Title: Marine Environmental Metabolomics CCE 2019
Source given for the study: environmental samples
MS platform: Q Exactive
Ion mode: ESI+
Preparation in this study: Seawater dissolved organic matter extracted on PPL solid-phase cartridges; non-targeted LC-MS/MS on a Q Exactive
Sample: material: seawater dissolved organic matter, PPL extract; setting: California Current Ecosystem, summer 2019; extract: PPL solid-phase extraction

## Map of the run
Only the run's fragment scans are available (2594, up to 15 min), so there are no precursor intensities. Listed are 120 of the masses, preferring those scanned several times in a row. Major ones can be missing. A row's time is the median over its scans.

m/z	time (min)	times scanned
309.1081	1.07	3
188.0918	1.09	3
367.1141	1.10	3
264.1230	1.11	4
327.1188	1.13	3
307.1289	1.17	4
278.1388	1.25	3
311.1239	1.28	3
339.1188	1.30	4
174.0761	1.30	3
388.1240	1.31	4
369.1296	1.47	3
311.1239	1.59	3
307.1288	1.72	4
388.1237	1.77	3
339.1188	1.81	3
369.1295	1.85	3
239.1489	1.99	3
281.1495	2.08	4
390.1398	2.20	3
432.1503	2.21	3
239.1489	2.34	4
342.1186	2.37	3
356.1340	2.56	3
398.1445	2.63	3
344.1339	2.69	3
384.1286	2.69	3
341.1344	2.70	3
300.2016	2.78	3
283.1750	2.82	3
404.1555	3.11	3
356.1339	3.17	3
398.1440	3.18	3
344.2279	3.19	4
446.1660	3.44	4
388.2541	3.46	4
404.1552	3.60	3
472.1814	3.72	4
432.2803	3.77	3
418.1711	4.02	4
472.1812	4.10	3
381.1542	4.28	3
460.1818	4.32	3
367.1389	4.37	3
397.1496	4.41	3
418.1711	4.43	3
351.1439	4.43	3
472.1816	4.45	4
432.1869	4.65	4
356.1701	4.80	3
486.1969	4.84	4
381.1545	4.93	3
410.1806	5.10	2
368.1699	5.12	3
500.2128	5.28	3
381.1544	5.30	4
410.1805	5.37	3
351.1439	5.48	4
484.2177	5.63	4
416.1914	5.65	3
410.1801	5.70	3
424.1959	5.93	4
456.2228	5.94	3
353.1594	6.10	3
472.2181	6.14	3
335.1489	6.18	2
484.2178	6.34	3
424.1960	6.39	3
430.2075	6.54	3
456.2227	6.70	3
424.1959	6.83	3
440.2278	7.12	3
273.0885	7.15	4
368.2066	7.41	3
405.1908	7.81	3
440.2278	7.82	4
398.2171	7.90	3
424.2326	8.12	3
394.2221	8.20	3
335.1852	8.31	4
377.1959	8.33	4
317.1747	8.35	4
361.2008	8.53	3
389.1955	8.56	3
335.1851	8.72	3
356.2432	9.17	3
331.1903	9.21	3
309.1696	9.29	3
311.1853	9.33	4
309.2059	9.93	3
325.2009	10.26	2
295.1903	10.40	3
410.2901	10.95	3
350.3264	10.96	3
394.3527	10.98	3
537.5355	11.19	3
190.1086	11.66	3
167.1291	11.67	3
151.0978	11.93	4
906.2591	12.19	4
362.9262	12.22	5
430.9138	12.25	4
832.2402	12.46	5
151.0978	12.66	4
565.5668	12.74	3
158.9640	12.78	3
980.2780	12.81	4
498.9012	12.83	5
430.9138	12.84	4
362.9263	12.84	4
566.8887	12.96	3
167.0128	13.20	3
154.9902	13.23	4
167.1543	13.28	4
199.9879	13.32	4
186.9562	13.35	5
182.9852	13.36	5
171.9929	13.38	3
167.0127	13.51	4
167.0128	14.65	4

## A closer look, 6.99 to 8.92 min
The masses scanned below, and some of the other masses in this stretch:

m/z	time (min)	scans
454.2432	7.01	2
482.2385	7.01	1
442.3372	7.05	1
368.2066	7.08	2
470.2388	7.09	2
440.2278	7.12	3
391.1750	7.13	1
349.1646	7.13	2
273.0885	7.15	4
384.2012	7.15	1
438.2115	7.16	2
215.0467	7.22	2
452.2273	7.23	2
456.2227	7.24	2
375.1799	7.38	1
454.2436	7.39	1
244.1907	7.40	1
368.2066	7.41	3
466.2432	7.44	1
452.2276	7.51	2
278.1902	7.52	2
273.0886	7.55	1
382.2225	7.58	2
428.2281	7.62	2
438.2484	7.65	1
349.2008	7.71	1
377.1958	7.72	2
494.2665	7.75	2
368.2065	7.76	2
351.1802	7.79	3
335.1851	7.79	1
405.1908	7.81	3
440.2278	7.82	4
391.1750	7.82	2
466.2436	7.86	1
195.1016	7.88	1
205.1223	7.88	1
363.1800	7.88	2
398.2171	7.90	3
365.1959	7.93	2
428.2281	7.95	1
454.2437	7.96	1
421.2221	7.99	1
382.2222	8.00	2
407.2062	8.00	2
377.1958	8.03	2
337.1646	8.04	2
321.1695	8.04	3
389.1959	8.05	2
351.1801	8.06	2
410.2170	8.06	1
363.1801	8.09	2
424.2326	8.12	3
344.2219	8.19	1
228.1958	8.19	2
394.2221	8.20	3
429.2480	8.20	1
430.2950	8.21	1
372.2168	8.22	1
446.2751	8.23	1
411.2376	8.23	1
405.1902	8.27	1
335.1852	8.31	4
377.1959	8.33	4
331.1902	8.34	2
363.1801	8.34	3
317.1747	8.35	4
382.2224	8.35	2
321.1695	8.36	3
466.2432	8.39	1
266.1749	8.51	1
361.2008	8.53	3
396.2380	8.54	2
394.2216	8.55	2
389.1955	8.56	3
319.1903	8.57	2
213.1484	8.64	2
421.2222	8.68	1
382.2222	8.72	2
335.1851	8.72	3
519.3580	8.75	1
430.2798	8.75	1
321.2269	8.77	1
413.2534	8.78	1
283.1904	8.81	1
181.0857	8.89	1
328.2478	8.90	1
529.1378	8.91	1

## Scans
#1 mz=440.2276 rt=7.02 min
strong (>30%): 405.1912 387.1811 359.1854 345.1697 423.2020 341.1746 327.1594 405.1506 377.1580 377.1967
Ion C22H34NO8+, likely [M+NH4]+ of C22H30O8; structure open.

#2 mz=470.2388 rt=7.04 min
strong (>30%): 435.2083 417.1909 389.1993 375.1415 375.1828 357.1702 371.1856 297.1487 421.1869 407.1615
Ion C23H36NO9+, likely [M+NH4]+ of C23H32O9; structure open.

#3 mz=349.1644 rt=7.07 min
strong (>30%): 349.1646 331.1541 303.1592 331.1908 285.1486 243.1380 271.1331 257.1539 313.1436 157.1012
Ion C19H25O6+, likely [M+H]+ of C19H24O6; structure open. Estimated probability 0.87.
Peak formulas, by exact mass: 349.1646 C19H25O6+ (precursor) | 313.1436 C19H21O4+ (loss of 2 H2O) | 303.1592 C18H23O4+ (loss of CH2O2) | 285.1486 C18H21O3+ (loss of CH2O2 + H2O) | 271.1331 C17H19O3+ (loss of C2H6O3) | 257.1539 C17H21O2+ (loss of C2H4O4) | 243.1380 C16H19O2+ (loss of C3H6O4) | 157.1012 C12H13+ (loss of C7H12O6)

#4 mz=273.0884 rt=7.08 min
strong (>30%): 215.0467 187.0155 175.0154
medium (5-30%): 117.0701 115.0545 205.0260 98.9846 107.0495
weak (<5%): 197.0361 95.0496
Tentative composition C12H18O5P+. Estimated probability 0.78.
Peak formulas, by exact mass: 215.0467 C9H12O4P+ (loss of C3H6O) | 205.0260 C7H10O5P+ (loss of C5H8) | 187.0155 C7H8O4P+ (loss of C5H10O) | 175.0154 C6H8O4P+ (loss of C6H10O) | 117.0701 C9H9+ (loss of C3H9O5P) | 115.0545 C9H7+ | 107.0495 C7H7O+ (loss of C5H11O4P) | 98.9846 H4O4P+ (loss of C12H14O)

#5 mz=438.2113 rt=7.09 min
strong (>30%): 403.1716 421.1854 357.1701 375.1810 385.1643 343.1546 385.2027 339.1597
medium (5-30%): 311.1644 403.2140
Ion C22H32NO8+, likely [M+NH4]+ of C22H28O8; structure open. Estimated probability 0.97.
Peak formulas, by exact mass: 375.1810 C21H27O6+ (loss of CH5NO2) | 357.1701 C21H25O5+ | 343.1546 C20H23O5+ | 339.1597 C21H23O4+ | 311.1644 C20H23O3+

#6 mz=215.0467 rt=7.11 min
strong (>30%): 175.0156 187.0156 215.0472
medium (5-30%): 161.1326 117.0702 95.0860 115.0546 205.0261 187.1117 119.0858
Composition C9H12O4P+; not identified further. Estimated probability 0.97.
Peak formulas, by exact mass: 215.0472 C9H12O4P+ (precursor) | 187.0156 C7H8O4P+ (loss of C2H4) | 175.0156 C6H8O4P+ (loss of C3H4) | 119.0858 C9H11+ (loss of HO4P) | 117.0702 C9H9+ (loss of H3PO4) | 115.0546 C9H7+ | 95.0860 C7H11+ (loss of C2HO4P)

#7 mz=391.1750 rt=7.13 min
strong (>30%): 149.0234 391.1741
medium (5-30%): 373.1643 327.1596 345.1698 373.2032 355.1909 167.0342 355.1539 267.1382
Ion C21H27O7+, likely [M+H]+ of C21H26O7; structure open. Estimated probability 0.80.
Peak formulas, by exact mass: 391.1741 C21H27O7+ (precursor) | 345.1698 C20H25O5+ (loss of CH2O2) | 327.1596 C20H23O4+ (loss of CH2O2 + H2O) | 267.1382 C18H19O2+ (loss of C3H8O5) | 167.0342 C8H7O4+ | 149.0234 C8H5O3+

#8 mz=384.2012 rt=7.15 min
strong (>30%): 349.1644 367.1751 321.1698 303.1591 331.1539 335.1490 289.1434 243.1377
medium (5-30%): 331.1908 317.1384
Ion C19H30NO7+, likely [M+NH4]+ of C19H26O7; structure open. Estimated probability 0.97.
Peak formulas, by exact mass: 321.1698 C18H25O5+ (loss of CH5NO2) | 317.1384 C18H21O5+ | 303.1591 C18H23O4+ | 289.1434 C17H21O4+

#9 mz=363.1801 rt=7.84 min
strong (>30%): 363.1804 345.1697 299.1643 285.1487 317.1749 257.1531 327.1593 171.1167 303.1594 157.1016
Ion C20H27O6+, likely [M+H]+ of C20H26O6; structure open. Estimated probability 0.92.
Peak formulas, by exact mass: 363.1804 C20H27O6+ (precursor) | 327.1593 C20H23O4+ (loss of 2 H2O) | 317.1749 C19H25O4+ (loss of CH2O2) | 303.1594 C18H23O4+ (loss of C2H4O2) | 299.1643 C19H23O3+ (loss of CH2O2 + H2O) | 285.1487 C18H21O3+ (loss of C2H6O3) | 171.1167 C13H15+ (loss of C7H12O6) | 157.1016 C12H13+

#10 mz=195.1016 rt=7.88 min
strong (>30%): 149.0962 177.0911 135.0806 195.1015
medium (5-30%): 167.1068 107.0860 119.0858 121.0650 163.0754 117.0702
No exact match. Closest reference: Terrecyclic Acid, C=C1C(=O)CC2C3CCC(C(=O)O)C12CC3(C)C ([M+H]+ 249.1485), shifted by -54.0470 (-C4H6). 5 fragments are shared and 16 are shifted. So [M+H]+ of C11H14O3. The formula is firmer than the structure.
Peak formulas, by exact mass: 195.1015 C11H15O3+ (precursor) | 177.0911 C11H13O2+ (loss of H2O) | 167.1068 C10H15O2+ (loss of CO) | 149.0962 C10H13O+ (loss of CH2O2) | 135.0806 C9H11O+ (loss of C2H4O2) | 121.0650 C8H9O+ (loss of C3H6O2) | 119.0858 C9H11+ (loss of C2H4O3) | 117.0702 C9H9+ (loss of C2H6O3) | 107.0860 C8H11+ (loss of C3H4O3)

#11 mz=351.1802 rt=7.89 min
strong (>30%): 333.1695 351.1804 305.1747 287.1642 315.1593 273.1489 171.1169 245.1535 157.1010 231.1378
Ion C19H27O6+, likely [M+H]+ of C19H26O6; structure open. Estimated probability 0.91.
Peak formulas, by exact mass: 351.1804 C19H27O6+ (precursor) | 315.1593 C19H23O4+ (loss of 2 H2O) | 287.1642 C18H23O3+ (loss of CH2O2 + H2O) | 273.1489 C17H21O3+ (loss of C2H6O3) | 245.1535 C16H21O2+ (loss of C3H6O4) | 231.1378 C15H19O2+ (loss of C4H8O4) | 171.1169 C13H15+ (loss of C6H12O6) | 157.1010 C12H13+ (loss of C7H14O6)

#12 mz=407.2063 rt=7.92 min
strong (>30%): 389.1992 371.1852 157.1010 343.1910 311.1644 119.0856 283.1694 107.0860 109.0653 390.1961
Ion C22H31O7+, likely [M+H]+ of C22H30O7; structure open. Estimated probability 0.83.
Peak formulas, by exact mass: 343.1910 C21H27O4+ (loss of CH2O2 + H2O) | 311.1644 C20H23O3+ | 283.1694 C19H23O2+ (loss of C3H8O5) | 157.1010 C12H13+ | 119.0856 C9H11+ | 109.0653 C7H9O+ | 107.0860 C8H11+

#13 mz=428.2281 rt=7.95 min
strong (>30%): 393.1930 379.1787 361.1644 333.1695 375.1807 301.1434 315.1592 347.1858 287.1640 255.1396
Ion C21H34NO8+, likely [M+NH4]+ of C21H30O8; structure open.

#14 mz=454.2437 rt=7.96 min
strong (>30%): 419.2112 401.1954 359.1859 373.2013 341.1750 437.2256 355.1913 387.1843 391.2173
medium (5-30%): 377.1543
Ion C23H36NO8+, likely [M+NH4]+ of C23H32O8; structure open.

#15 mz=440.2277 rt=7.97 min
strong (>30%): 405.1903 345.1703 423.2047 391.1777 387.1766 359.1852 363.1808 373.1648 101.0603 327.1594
Composition C22H34NO8+; not identified further. Estimated probability 1.00.
Peak formulas, by exact mass: 373.1648 C21H25O6+ | 363.1808 C20H27O6+ (loss of C2H7NO2) | 345.1703 C20H25O5+ | 327.1594 C20H23O4+ | 101.0603 C5H9O2+

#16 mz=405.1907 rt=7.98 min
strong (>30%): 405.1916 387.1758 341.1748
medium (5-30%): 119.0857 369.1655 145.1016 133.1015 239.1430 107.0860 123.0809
Ion C22H29O7+, likely [M+H]+ of C22H28O7; structure open. Estimated probability 0.86.
Peak formulas, by exact mass: 405.1916 C22H29O7+ (precursor) | 239.1430 C17H19O+ (loss of C5H10O6) | 145.1016 C11H13+ | 133.1015 C10H13+ | 123.0809 C8H11O+ | 119.0857 C9H11+ | 107.0860 C8H11+

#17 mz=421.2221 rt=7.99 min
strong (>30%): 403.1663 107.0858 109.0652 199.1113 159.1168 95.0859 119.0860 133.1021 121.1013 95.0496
Tentative composition C23H33O7+. Estimated probability 0.59.
Peak formulas, by exact mass: 159.1168 C12H15+ | 133.1021 C10H13+ | 121.1013 C9H13+ | 119.0860 C9H11+ | 109.0652 C7H9O+ | 107.0858 C8H11+ | 95.0859 C7H11+ | 95.0496 C6H7O+

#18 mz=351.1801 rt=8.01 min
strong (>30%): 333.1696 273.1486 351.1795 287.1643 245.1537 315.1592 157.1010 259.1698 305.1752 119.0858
Ion C19H27O6+, likely [M+H]+ of C19H26O6; structure open. Estimated probability 0.93.
Peak formulas, by exact mass: 351.1795 C19H27O6+ (precursor) | 315.1592 C19H23O4+ (loss of 2 H2O) | 305.1752 C18H25O4+ (loss of CH2O2) | 287.1643 C18H23O3+ (loss of CH2O2 + H2O) | 273.1486 C17H21O3+ (loss of C2H6O3) | 259.1698 C17H23O2+ (loss of C2H4O4) | 245.1537 C16H21O2+ (loss of C3H6O4) | 157.1010 C12H13+ (loss of C7H14O6) | 119.0858 C9H11+

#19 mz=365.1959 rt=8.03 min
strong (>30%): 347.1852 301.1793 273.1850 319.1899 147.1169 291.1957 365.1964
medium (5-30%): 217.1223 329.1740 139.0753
Ion C20H29O6+, likely [M+H]+ of C20H28O6; structure open. Estimated probability 0.95.
Peak formulas, by exact mass: 365.1964 C20H29O6+ (precursor) | 291.1957 C18H27O3+ (loss of C2H2O3) | 273.1850 C18H25O2+ (loss of C2H4O4) | 217.1223 C14H17O2+ (loss of C6H12O4) | 147.1169 C11H15+ | 139.0753 C8H11O2+

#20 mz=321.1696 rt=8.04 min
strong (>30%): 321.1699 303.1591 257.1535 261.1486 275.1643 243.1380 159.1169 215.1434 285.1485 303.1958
Ion C18H25O5+, likely [M+H]+ of C18H24O5; structure open. Estimated probability 0.89.
Peak formulas, by exact mass: 321.1699 C18H25O5+ (precursor) | 285.1485 C18H21O3+ (loss of 2 H2O) | 275.1643 C17H23O3+ (loss of CH2O2) | 261.1486 C16H21O3+ (loss of C2H4O2) | 257.1535 C17H21O2+ (loss of CH2O2 + H2O) | 243.1380 C16H19O2+ (loss of C2H6O3) | 215.1434 C15H19O+ (loss of C3H6O4) | 159.1169 C12H15+ (loss of C6H10O5)

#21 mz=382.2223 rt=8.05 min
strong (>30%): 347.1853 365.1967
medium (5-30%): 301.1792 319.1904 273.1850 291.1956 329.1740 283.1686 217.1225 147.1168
Elutes with scan 19, and together they fit one molecule, C20H28O6, as [M+H]+ there and [M+NH4]+ here. The ion is then C20H32NO6+.

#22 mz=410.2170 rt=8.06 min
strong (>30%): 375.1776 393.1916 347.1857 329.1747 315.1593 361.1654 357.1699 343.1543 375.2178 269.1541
Ion C21H32NO7+, likely [M+NH4]+ of C21H28O7; structure open. Estimated probability 0.96.
Peak formulas, by exact mass: 393.1916 C21H29O7+ (loss of NH3) | 361.1654 C20H25O6+ | 357.1699 C21H25O5+ (loss of 2 H2O + NH3) | 347.1857 C20H27O5+ (loss of CH5NO2) | 343.1543 C20H23O5+ | 315.1593 C19H23O4+ | 269.1541 C18H21O2+

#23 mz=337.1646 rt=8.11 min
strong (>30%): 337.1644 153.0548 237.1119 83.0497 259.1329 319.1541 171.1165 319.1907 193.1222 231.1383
Ion C18H25O6+, likely [M+H]+ of C18H24O6; structure open. Estimated probability 0.88.
Peak formulas, by exact mass: 337.1644 C18H25O6+ (precursor) | 319.1541 C18H23O5+ (loss of H2O) | 259.1329 C16H19O3+ (loss of C2H6O3) | 231.1383 C15H19O2+ (loss of C3H6O4) | 193.1222 C12H17O2+ (loss of C6H8O4) | 171.1165 C13H15+ (loss of C5H10O6) | 153.0548 C8H9O3+ (loss of C10H16O3) | 83.0497 C5H7O+

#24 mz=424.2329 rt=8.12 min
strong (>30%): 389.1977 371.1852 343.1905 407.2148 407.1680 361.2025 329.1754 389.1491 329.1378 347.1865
Ion C22H34NO7+, likely [M+NH4]+ of C22H30O7; structure open.

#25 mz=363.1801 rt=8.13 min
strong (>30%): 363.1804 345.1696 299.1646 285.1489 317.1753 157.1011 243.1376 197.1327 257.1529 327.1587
Ion C20H27O6+, likely [M+H]+ of C20H26O6; structure open. Estimated probability 0.93.
Peak formulas, by exact mass: 363.1804 C20H27O6+ (precursor) | 317.1753 C19H25O4+ (loss of CH2O2) | 299.1646 C19H23O3+ (loss of CH2O2 + H2O) | 285.1489 C18H21O3+ (loss of C2H6O3) | 197.1327 C15H17+ (loss of C5H10O6) | 157.1011 C12H13+

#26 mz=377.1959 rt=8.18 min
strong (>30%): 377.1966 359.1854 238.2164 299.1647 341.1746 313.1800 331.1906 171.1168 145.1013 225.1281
Ion C21H29O6+, likely [M+H]+ of C21H28O6; structure open. Estimated probability 0.89. Likely class: Prenol lipids.
Peak formulas, by exact mass: 377.1966 C21H29O6+ (precursor) | 331.1906 C20H27O4+ (loss of CH2O2) | 313.1800 C20H25O3+ (loss of CH2O2 + H2O) | 299.1647 C19H23O3+ (loss of C2H6O3) | 225.1281 C16H17O+ (loss of C5H12O5) | 171.1168 C13H15+ | 145.1013 C11H13+

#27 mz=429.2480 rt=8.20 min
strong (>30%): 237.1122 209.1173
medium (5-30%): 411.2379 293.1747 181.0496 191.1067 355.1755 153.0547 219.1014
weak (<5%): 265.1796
Ion C22H37O8+, likely [M+H]+ of C22H36O8; structure open. Estimated probability 0.92.
Peak formulas, by exact mass: 411.2379 C22H35O7+ (loss of H2O) | 355.1755 C18H27O7+ (loss of C4H10O) | 293.1747 C17H25O4+ (loss of C5H12O4) | 237.1122 C13H17O4+ (loss of C9H20O4) | 219.1014 C13H15O3+ | 209.1173 C12H17O3+ | 191.1067 C12H15O2+ | 181.0496 C9H9O4+ | 153.0547 C8H9O3+

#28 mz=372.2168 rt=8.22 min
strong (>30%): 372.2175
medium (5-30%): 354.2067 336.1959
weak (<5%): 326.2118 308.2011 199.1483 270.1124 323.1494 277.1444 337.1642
Composition C22H30NO4+; not identified further. Estimated probability 1.00.
Peak formulas, by exact mass: 372.2175 C22H30NO4+ (precursor) | 354.2067 C22H28NO3+ (loss of H2O) | 336.1959 C22H26NO2+ (loss of 2 H2O) | 326.2118 C21H28NO2+ (loss of CH2O2) | 308.2011 C21H26NO+ (loss of CH2O2 + H2O) | 277.1444 C16H21O4+ (loss of C6H9N) | 270.1124 C16H16NO3+ (loss of C6H14O) | 199.1483 C15H19+ (loss of C7H11NO4)

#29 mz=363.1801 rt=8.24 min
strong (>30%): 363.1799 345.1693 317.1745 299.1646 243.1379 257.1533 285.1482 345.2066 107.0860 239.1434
Ion C20H27O6+, likely [M+H]+ of C20H26O6; structure open. Estimated probability 0.83.
Peak formulas, by exact mass: 363.1799 C20H27O6+ (precursor) | 299.1646 C19H23O3+ (loss of CH2O2 + H2O) | 243.1379 C16H19O2+ (loss of C4H8O4) | 239.1434 C17H19O+ (loss of C3H8O5) | 107.0860 C8H11+

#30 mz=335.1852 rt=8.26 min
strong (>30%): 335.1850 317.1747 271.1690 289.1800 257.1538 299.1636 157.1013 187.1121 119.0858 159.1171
Composition C19H27O5+; not identified further. Estimated probability 1.00.
Peak formulas, by exact mass: 335.1850 C19H27O5+ (precursor) | 289.1800 C18H25O3+ (loss of CH2O2) | 257.1538 C17H21O2+ (loss of C2H6O3) | 187.1121 C13H15O+ (loss of C6H12O4) | 159.1171 C12H15+ (loss of C7H12O5) | 157.1013 C12H13+ (loss of C7H14O5) | 119.0858 C9H11+

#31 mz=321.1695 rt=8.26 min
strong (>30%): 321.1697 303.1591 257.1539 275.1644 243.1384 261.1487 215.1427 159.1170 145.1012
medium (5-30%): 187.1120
Ion C18H25O5+, likely [M+H]+ of C18H24O5; structure open. Estimated probability 0.89.
Peak formulas, by exact mass: 321.1697 C18H25O5+ (precursor) | 303.1591 C18H23O4+ (loss of H2O) | 275.1644 C17H23O3+ (loss of CH2O2) | 261.1487 C16H21O3+ (loss of C2H4O2) | 257.1539 C17H21O2+ (loss of CH2O2 + H2O) | 243.1384 C16H19O2+ (loss of C2H6O3) | 187.1120 C13H15O+ (loss of C5H10O4) | 159.1170 C12H15+ (loss of C6H10O5) | 145.1012 C11H13+ (loss of C7H12O5)

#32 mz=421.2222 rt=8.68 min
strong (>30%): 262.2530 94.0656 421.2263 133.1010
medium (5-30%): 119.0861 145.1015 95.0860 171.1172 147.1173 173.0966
Composition C23H33O7+; not identified further. Another ion of the same compound would help confirm this. Estimated probability 0.96.
Peak formulas, by exact mass: 421.2263 C23H33O7+ (precursor) | 173.0966 C12H13O+ | 171.1172 C13H15+ | 147.1173 C11H15+ | 145.1015 C11H13+ | 133.1010 C10H13+ | 119.0861 C9H11+ | 95.0860 C7H11+

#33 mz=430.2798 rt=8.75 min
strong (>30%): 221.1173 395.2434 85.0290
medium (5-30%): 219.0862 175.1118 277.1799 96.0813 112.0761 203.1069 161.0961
Composition C22H40NO7+; not identified further. Estimated probability 0.91.
Peak formulas, by exact mass: 395.2434 C22H35O6+ (loss of H2O + NH3) | 221.1173 C13H17O3+ | 219.0862 C9H15O6+ | 203.1069 C13H15O2+ | 175.1118 C12H15O+ | 161.0961 C11H13O+ | 85.0290 C4H5O2+

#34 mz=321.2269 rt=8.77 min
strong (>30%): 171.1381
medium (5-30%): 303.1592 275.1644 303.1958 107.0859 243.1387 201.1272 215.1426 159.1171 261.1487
Tentative composition C16H33O6+. Estimated probability 0.59.
Peak formulas, by exact mass: 171.1381 C10H19O2+ (loss of C6H14O4) | 159.1171 C12H15+ | 107.0859 C8H11+

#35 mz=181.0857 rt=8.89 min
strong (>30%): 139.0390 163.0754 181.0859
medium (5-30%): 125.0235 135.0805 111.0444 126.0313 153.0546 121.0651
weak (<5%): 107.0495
Composition C10H13O3+; not identified further. Estimated probability 1.00.
Peak formulas, by exact mass: 181.0859 C10H13O3+ (precursor) | 163.0754 C10H11O2+ (loss of H2O) | 153.0546 C8H9O3+ (loss of C2H4) | 139.0390 C7H7O3+ (loss of C3H6) | 135.0805 C9H11O+ (loss of CH2O2) | 125.0235 C6H5O3+ (loss of C4H8) | 121.0651 C8H9O+ (loss of C2H4O2) | 111.0444 C6H7O2+ (loss of C4H6O) | 107.0495 C7H7O+ (loss of C3H6O2)

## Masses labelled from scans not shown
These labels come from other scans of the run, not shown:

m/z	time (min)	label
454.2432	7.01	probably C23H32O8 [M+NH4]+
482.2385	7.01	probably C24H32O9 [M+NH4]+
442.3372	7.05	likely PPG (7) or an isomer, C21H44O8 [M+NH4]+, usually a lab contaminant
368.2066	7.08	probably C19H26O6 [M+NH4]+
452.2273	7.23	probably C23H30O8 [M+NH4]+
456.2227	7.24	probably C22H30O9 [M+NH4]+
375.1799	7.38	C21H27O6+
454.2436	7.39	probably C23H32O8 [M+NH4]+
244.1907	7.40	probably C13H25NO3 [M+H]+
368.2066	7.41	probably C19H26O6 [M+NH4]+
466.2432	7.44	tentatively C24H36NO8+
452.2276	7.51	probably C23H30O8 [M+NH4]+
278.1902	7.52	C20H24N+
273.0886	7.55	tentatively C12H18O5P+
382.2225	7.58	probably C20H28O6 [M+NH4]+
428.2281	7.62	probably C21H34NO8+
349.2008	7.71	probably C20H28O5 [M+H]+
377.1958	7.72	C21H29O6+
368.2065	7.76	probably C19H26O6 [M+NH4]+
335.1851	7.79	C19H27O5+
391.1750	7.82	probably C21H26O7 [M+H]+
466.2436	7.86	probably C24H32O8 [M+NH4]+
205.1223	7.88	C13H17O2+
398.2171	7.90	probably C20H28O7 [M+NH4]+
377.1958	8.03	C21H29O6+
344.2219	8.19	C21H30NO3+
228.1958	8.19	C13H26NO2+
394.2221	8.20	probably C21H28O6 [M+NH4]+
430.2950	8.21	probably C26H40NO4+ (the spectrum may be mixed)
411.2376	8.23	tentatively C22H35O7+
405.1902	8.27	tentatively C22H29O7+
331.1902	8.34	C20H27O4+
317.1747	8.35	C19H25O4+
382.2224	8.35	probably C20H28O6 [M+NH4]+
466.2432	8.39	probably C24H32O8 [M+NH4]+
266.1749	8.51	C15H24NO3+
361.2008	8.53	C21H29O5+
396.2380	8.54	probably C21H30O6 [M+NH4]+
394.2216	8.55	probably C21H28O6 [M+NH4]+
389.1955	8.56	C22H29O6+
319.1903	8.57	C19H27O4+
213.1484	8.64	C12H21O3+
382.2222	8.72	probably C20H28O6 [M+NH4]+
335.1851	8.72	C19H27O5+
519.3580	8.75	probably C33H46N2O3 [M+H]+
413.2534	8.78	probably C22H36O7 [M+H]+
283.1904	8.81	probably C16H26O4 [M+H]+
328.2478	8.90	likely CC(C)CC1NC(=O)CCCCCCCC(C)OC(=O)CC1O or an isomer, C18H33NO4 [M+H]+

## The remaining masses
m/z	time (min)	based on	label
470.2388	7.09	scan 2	probably C23H32O9 [M+NH4]+
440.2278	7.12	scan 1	probably C22H30O8 [M+NH4]+
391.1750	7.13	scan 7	probably C21H26O7 [M+H]+
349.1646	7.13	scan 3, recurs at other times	probably C19H24O6 [M+H]+ (perhaps background, or a peak's tail)
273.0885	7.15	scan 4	tentatively C12H18O5P+
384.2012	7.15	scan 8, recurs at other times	probably C19H26O7 [M+NH4]+ (perhaps background, or a peak's tail)
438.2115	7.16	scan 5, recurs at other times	probably C22H28O8 [M+NH4]+ (perhaps background, or a peak's tail)
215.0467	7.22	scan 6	C9H12O4P+
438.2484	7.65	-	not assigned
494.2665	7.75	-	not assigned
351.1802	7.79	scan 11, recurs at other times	probably C19H26O6 [M+H]+ (perhaps background, or a peak's tail)
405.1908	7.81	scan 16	probably C22H28O7 [M+H]+
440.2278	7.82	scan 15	C22H34NO8+
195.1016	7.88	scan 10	probably C11H14O3 [M+H]+
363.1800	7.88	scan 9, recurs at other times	probably C20H26O6 [M+H]+ (perhaps background, or a peak's tail)
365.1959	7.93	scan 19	probably C20H28O6 [M+H]+
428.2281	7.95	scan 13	probably C21H30O8 [M+NH4]+
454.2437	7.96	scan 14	probably C23H32O8 [M+NH4]+
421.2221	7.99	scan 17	tentatively C23H33O7+
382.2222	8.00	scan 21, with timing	probably [M+NH4]+ of the molecule that gives 365.1959 (C20H28O6)
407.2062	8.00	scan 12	probably C22H30O7 [M+H]+
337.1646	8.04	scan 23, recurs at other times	probably C18H24O6 [M+H]+ (perhaps background, or a peak's tail)
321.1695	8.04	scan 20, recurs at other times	probably C18H24O5 [M+H]+ (perhaps background, or a peak's tail)
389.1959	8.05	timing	probably [M+H-H2O]+ of the molecule that gives 407.2062 (C22H30O7)
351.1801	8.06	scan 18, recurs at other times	probably C19H26O6 [M+H]+ (perhaps background, or a peak's tail)
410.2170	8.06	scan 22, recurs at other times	probably C21H28O7 [M+NH4]+ (perhaps background, or a peak's tail)
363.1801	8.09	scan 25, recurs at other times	probably C20H26O6 [M+H]+ (perhaps background, or a peak's tail)
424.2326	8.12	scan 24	probably C22H30O7 [M+NH4]+
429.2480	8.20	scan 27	probably C22H36O8 [M+H]+
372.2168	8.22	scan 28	C22H30NO4+
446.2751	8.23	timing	probably [M+NH4]+ of the molecule that gives 429.2480 (C22H36O8)
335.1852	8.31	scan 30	C19H27O5+
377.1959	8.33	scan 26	probably C21H28O6 [M+H]+
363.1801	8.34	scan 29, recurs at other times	probably C20H26O6 [M+H]+ (perhaps background, or a peak's tail)
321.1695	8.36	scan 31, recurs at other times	probably C18H24O5 [M+H]+ (perhaps background, or a peak's tail)
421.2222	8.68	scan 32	probably C23H33O7+
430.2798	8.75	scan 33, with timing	probably [M+NH4]+ of the molecule that gives 413.2534 (C22H36O7)
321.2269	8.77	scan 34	tentatively C16H33O6+
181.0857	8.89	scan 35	C10H13O3+
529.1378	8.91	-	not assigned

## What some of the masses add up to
- At 7.93 min, 2 masses probably come from one molecule, C20H28O6: 365.1959 [M+H]+ and 382.2222 [M+NH4]+.
- At 8.00 min, 2 masses probably come from one molecule, C22H30O7: 407.2062 [M+H]+ and 389.1959 [M+H-H2O]+.
- At 8.20 min, 2 masses probably come from one molecule, C22H36O8: 429.2480 [M+H]+ and 446.2751 [M+NH4]+.
- At 8.78 min, 2 masses probably come from one molecule, C22H36O7: 413.2534 [M+H]+ and 430.2798 [M+NH4]+.